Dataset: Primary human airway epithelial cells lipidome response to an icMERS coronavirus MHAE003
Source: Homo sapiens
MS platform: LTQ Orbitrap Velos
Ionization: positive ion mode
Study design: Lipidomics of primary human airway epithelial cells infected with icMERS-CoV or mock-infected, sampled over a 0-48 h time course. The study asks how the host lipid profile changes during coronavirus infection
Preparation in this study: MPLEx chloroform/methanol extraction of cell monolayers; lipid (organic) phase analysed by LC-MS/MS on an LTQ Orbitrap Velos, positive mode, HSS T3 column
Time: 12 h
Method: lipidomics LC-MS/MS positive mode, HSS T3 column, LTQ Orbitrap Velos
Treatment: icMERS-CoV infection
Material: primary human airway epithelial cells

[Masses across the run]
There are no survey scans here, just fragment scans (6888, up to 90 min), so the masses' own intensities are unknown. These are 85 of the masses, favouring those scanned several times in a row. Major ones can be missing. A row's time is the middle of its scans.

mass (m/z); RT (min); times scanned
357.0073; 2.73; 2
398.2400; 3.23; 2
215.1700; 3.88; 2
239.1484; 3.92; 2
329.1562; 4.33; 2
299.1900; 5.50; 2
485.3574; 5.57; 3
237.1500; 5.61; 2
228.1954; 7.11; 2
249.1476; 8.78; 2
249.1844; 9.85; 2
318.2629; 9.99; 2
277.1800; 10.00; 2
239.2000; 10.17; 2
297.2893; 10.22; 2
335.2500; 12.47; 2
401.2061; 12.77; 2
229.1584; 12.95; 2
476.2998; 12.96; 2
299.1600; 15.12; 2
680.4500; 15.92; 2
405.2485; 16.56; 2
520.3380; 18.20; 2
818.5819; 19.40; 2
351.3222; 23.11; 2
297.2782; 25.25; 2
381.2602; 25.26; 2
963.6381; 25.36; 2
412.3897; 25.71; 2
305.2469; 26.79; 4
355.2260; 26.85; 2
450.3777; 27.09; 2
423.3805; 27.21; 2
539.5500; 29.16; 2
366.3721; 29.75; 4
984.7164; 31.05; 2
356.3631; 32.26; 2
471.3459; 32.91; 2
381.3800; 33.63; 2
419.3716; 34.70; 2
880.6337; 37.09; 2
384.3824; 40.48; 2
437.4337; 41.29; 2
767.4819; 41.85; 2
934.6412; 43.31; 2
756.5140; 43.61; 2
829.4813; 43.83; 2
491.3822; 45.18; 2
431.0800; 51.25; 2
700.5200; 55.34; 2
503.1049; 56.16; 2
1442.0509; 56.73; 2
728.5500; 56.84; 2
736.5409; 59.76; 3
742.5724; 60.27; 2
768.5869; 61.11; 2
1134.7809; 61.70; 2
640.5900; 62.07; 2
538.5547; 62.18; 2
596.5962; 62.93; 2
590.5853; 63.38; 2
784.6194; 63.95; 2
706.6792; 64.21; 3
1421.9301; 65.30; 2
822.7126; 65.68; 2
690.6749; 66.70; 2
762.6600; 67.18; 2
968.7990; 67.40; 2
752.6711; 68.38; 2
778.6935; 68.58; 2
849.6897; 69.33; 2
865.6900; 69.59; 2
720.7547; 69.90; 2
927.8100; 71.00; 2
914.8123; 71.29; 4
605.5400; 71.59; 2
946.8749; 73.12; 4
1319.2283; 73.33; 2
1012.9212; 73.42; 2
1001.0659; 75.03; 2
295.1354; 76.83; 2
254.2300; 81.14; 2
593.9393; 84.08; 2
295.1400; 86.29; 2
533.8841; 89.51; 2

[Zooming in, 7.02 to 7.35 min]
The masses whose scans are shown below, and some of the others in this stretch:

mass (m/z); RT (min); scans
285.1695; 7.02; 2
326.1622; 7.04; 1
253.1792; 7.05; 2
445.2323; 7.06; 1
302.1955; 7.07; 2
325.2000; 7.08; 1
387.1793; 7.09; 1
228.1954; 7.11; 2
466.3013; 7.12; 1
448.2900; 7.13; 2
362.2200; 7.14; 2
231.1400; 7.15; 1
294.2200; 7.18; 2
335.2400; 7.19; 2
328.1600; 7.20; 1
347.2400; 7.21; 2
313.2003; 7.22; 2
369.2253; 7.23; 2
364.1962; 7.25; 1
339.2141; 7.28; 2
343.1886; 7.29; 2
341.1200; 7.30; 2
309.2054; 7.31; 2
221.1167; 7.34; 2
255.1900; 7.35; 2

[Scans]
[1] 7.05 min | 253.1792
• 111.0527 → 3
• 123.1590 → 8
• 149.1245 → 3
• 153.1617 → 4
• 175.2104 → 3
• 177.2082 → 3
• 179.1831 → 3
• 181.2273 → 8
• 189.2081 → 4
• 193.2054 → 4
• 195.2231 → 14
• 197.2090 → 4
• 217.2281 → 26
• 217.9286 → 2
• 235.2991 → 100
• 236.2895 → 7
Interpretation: The ion is C15H25O3+. This scan alone may not settle the call. Much of the strong signal is not assigned to this ion.

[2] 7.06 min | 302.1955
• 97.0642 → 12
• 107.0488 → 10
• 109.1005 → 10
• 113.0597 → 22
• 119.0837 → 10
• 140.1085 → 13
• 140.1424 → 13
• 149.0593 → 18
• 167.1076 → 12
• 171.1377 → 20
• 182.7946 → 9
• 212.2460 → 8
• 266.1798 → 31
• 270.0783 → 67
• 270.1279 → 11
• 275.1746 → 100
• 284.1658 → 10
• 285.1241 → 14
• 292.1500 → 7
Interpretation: Losses from the precursor: C6H10O5 to 140.1424. By mass alone: 140.1424 C9H18N+, 109.1005 C8H13+.

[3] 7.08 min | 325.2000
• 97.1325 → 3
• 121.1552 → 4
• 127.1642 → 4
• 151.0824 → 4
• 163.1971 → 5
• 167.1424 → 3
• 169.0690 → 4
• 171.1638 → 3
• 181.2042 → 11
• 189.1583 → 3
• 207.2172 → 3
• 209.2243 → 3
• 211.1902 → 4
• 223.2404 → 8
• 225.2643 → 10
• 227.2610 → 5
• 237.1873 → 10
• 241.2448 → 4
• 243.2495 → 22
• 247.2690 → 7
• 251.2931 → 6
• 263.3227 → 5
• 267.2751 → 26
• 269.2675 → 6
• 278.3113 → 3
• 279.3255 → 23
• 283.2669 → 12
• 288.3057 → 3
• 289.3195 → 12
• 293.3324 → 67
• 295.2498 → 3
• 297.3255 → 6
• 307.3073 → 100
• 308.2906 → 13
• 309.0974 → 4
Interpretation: The ion is C18H29O5+. This scan alone may not settle the call. Much of the strong signal is not assigned to this ion.

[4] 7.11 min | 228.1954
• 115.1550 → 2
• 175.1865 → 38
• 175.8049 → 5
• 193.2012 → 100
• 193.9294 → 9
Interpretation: The ion is C13H26NO2+. This scan alone may not settle the call. Much of the strong signal is not assigned to this ion.

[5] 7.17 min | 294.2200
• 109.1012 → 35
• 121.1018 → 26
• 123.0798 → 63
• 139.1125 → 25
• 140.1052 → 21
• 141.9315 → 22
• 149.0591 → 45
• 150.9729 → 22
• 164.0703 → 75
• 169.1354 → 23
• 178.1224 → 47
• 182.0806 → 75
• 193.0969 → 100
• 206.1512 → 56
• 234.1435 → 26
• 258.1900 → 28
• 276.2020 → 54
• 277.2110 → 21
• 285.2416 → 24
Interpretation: By mass alone: 139.1125 C9H15O+, 121.1018 C9H13+, 109.1012 C8H13+.

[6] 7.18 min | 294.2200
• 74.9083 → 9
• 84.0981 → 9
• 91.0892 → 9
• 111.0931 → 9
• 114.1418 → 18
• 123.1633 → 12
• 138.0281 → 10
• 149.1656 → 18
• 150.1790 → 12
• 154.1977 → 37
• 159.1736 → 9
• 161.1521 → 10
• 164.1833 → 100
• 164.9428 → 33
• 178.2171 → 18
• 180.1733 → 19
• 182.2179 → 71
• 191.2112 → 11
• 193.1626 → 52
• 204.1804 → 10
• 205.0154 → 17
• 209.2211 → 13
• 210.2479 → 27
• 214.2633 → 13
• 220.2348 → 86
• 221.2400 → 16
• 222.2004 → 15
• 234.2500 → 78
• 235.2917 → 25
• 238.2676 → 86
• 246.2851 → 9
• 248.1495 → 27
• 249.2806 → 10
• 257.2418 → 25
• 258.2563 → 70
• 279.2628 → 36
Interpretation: Losses from the precursor: SO3 to 214.2633. By mass alone: 159.1736 C10H23O+.

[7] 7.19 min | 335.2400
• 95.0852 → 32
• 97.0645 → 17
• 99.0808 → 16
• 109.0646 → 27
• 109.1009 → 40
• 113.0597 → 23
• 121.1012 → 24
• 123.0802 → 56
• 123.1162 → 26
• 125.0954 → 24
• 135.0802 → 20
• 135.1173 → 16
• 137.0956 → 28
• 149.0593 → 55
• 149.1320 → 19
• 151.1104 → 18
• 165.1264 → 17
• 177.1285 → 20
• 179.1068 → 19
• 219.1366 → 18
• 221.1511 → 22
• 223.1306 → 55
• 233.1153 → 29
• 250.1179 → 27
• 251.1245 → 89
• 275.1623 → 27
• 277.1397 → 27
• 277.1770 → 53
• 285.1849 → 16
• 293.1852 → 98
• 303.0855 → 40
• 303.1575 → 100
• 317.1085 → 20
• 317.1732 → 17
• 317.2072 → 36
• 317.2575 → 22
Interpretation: By mass alone: 149.1320 C11H17+, 135.1173 C10H15+, 123.1162 C9H15+, 121.1012 C9H13+, 113.0597 C6H9O2+, 109.1009 C8H13+, 99.0808 C6H11O+, 95.0852 C7H11+.

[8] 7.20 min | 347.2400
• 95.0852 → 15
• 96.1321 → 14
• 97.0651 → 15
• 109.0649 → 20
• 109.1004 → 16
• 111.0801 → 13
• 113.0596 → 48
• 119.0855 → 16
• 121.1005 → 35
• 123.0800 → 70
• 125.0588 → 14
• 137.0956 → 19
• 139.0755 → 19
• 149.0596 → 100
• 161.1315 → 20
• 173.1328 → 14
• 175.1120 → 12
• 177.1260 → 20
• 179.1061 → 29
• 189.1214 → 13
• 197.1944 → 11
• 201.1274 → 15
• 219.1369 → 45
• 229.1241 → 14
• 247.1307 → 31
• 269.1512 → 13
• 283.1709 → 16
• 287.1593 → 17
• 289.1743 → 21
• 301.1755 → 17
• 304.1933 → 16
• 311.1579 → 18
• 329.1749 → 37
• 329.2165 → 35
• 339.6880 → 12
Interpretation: By mass alone: 173.1328 C13H17+, 161.1315 C12H17+, 121.1005 C9H13+, 119.0855 C9H11+, 109.1004 C8H13+, 109.0649 C7H9O+, 97.0651 C6H9O+, 95.0852 C7H11+. Tentative formulas, best first: C18H35O6+, score 0.10.

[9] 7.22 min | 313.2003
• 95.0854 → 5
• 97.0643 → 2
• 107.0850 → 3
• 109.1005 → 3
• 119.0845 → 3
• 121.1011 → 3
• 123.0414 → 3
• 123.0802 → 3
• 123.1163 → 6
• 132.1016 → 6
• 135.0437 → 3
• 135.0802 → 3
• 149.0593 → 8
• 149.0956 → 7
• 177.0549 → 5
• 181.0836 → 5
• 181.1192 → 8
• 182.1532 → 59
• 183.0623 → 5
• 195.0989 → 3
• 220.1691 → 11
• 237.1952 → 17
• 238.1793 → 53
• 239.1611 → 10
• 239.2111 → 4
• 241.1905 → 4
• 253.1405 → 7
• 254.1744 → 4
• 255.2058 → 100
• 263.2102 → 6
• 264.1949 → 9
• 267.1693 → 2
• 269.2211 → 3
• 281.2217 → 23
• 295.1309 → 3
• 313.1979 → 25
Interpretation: Tentative composition C17H29O5+. This scan alone may not settle the call.

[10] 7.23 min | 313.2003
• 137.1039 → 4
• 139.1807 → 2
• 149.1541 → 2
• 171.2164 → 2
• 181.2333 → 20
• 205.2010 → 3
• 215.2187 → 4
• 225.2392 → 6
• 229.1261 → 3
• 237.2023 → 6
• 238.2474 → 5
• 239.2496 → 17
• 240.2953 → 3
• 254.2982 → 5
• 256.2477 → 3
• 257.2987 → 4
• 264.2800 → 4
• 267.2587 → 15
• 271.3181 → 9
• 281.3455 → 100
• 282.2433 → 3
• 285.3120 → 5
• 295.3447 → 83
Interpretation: Tentative composition C17H29O5+. This scan alone may not settle the call. Much of the strong signal is not assigned to this ion.

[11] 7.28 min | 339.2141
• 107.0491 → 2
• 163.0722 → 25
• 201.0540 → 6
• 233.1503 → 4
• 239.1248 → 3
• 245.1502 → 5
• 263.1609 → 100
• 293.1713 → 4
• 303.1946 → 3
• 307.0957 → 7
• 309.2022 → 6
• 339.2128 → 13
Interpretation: Tentative formulas, best first: C17H32NaO5+, score 0.10.

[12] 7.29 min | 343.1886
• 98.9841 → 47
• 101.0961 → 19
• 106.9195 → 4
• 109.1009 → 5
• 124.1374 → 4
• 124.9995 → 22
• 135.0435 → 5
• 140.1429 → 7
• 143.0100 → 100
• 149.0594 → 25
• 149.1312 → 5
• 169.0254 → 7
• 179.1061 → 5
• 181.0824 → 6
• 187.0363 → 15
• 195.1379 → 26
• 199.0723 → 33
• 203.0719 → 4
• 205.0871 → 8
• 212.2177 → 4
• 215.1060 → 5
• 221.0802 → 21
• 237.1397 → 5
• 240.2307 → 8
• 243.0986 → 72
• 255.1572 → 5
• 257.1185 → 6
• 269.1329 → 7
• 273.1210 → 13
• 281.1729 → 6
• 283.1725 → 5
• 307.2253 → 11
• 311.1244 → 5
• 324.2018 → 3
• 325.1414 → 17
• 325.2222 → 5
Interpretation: C14H32O7P+; most likely C14H31O7P as [M+H]+. No structure assigned.
Chance of each structure for C14H31O7P [M+H]+: bis(2-butoxyethyl) 2-hydroxyethyl phosphate, CCCCOCCOP(=O)(OCCO)OCCOCCCC (0.06) | 1-butoxyethyl bis(1-ethoxyethyl) phosphate, CCCCOC(C)OP(=O)(OC(C)OCC)OC(C)OCC (0.04) | none of these (0.90)
Annotated peaks: 98.9841 = H4O4P+ | 101.0961 = C6H13O+ | 109.1009 = C8H13+ | 124.9995 = C2H6O4P+ | 135.0435 = C8H7O2+ | 143.0100 = C2H8O5P+ | 149.0594 = C9H9O2+ | 149.1312 = C11H17+ | 169.0254 = C4H10O5P+ | 179.1061 = C11H15O2+ | 187.0363 = C4H12O6P+ | 195.1379 = C12H19O2+ | 199.0723 = C6H16O5P+ | 243.0986 = C8H20O6P+ | 255.1572 = C14H23O4+

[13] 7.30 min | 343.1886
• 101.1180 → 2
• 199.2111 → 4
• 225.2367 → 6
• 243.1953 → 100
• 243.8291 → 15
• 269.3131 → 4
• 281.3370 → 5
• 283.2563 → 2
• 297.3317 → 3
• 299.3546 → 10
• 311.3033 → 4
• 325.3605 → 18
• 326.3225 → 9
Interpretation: Tentative composition C14H32O7P+. This scan alone may not settle the call.
Annotated peaks: 243.1953 = C14H27O3+

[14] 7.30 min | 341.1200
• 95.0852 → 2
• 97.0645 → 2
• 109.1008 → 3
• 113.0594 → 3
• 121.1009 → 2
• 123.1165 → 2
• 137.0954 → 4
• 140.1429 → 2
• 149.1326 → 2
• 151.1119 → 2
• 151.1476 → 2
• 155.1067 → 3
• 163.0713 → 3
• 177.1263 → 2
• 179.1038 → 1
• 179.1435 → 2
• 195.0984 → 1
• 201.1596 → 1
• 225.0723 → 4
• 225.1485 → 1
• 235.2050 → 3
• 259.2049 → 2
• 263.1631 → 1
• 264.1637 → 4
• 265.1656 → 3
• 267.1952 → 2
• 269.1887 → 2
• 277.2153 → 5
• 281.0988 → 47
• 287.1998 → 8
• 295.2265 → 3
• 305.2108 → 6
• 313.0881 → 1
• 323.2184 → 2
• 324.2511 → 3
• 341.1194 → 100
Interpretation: Likely Acetyltriethyl citrate, CCOC(=O)CC(CC(=O)OCC)(OC(C)=O)C(=O)OCC or a close isomer (C14H22O8, [M+Na]+).
Chance of each structure for C14H22O8 [M+Na]+: Acetyltriethyl citrate, CCOC(=O)CC(CC(=O)OCC)(OC(C)=O)C(=O)OCC (0.37) | none of these (0.63)
Annotated peaks: 95.0852 = C7H11+ | 97.0645 = C6H9O+ | 109.1008 = C8H13+ | 113.0594 = C6H9O2+ | 121.1009 = C9H13+ | 137.0954 = C9H13O+ | 151.1476 = C11H19+ | 155.1067 = C9H15O2+ | 177.1263 = C12H17O+ | 179.1435 = C12H19O+ | 225.0723 = C9H14NaO5+ | 281.0988 = C12H18NaO6+ | 341.1194 = C14H22NaO8+ (precursor)

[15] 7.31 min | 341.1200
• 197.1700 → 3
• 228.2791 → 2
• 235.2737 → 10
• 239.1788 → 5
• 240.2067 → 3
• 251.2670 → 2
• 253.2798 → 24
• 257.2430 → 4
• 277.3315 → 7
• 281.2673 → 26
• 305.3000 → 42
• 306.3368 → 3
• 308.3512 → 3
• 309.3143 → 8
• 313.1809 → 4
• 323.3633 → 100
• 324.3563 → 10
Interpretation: The ion is C14H22NaO8+. This scan alone may not settle the call. Much of the strong signal is not assigned to this ion.

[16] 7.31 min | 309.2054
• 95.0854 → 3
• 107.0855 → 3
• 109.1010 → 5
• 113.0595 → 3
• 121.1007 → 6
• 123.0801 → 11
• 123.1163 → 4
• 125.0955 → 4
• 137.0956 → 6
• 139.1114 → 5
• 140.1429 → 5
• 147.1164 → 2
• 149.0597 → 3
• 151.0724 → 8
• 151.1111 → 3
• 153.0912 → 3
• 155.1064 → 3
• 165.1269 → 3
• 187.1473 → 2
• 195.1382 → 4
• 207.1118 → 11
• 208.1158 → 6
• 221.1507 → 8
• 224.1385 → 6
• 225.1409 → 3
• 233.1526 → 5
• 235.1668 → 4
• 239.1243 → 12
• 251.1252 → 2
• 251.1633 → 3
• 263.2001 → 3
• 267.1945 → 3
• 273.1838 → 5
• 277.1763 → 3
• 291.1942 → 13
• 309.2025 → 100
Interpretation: Losses from the precursor: H2O to 291.1942, 2 H2O to 273.1838, C2H2O to 267.1945, CH2O2 to 263.2001. By mass alone: 147.1164 C11H15+, 140.1429 C9H18N+, 123.1163 C9H15+, 121.1007 C9H13+, 109.1010 C8H13+, 107.0855 C8H11+, 95.0854 C7H11+.

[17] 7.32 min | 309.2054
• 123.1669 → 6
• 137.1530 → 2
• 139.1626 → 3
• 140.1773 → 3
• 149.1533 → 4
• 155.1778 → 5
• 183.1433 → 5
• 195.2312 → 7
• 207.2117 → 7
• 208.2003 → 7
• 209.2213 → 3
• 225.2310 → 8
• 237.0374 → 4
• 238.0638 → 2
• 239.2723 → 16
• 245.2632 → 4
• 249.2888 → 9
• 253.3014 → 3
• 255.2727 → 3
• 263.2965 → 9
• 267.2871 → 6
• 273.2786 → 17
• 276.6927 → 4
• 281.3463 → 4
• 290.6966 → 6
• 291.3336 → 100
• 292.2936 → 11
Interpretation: The ion is C18H29O4+. This scan alone may not settle the call. Much of the strong signal is not assigned to this ion.

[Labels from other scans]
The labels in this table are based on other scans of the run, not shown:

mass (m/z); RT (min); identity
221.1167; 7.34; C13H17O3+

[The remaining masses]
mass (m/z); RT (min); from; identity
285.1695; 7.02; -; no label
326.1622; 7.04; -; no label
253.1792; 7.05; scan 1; probably C15H25O3+ (the spectrum may be mixed)
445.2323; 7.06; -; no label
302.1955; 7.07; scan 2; no label
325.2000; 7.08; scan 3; probably C18H29O5+ (the spectrum may be mixed)
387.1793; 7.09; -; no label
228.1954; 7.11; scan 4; probably C13H26NO2+ (the spectrum may be mixed)
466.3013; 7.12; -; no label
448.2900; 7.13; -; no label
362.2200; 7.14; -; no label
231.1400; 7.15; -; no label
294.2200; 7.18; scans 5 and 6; no label
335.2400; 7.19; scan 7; no label
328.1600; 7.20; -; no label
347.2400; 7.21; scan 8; no label
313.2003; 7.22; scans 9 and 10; tentatively C17H29O5+
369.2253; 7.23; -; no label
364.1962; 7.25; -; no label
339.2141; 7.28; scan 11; no label
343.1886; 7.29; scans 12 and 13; probably C14H31O7P [M+H]+
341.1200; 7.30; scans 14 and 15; likely Acetyltriethyl citrate or an isomer, C14H22O8 [M+Na]+, usually a lab contaminant
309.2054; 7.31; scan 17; probably C18H29O4+ (the spectrum may be mixed)
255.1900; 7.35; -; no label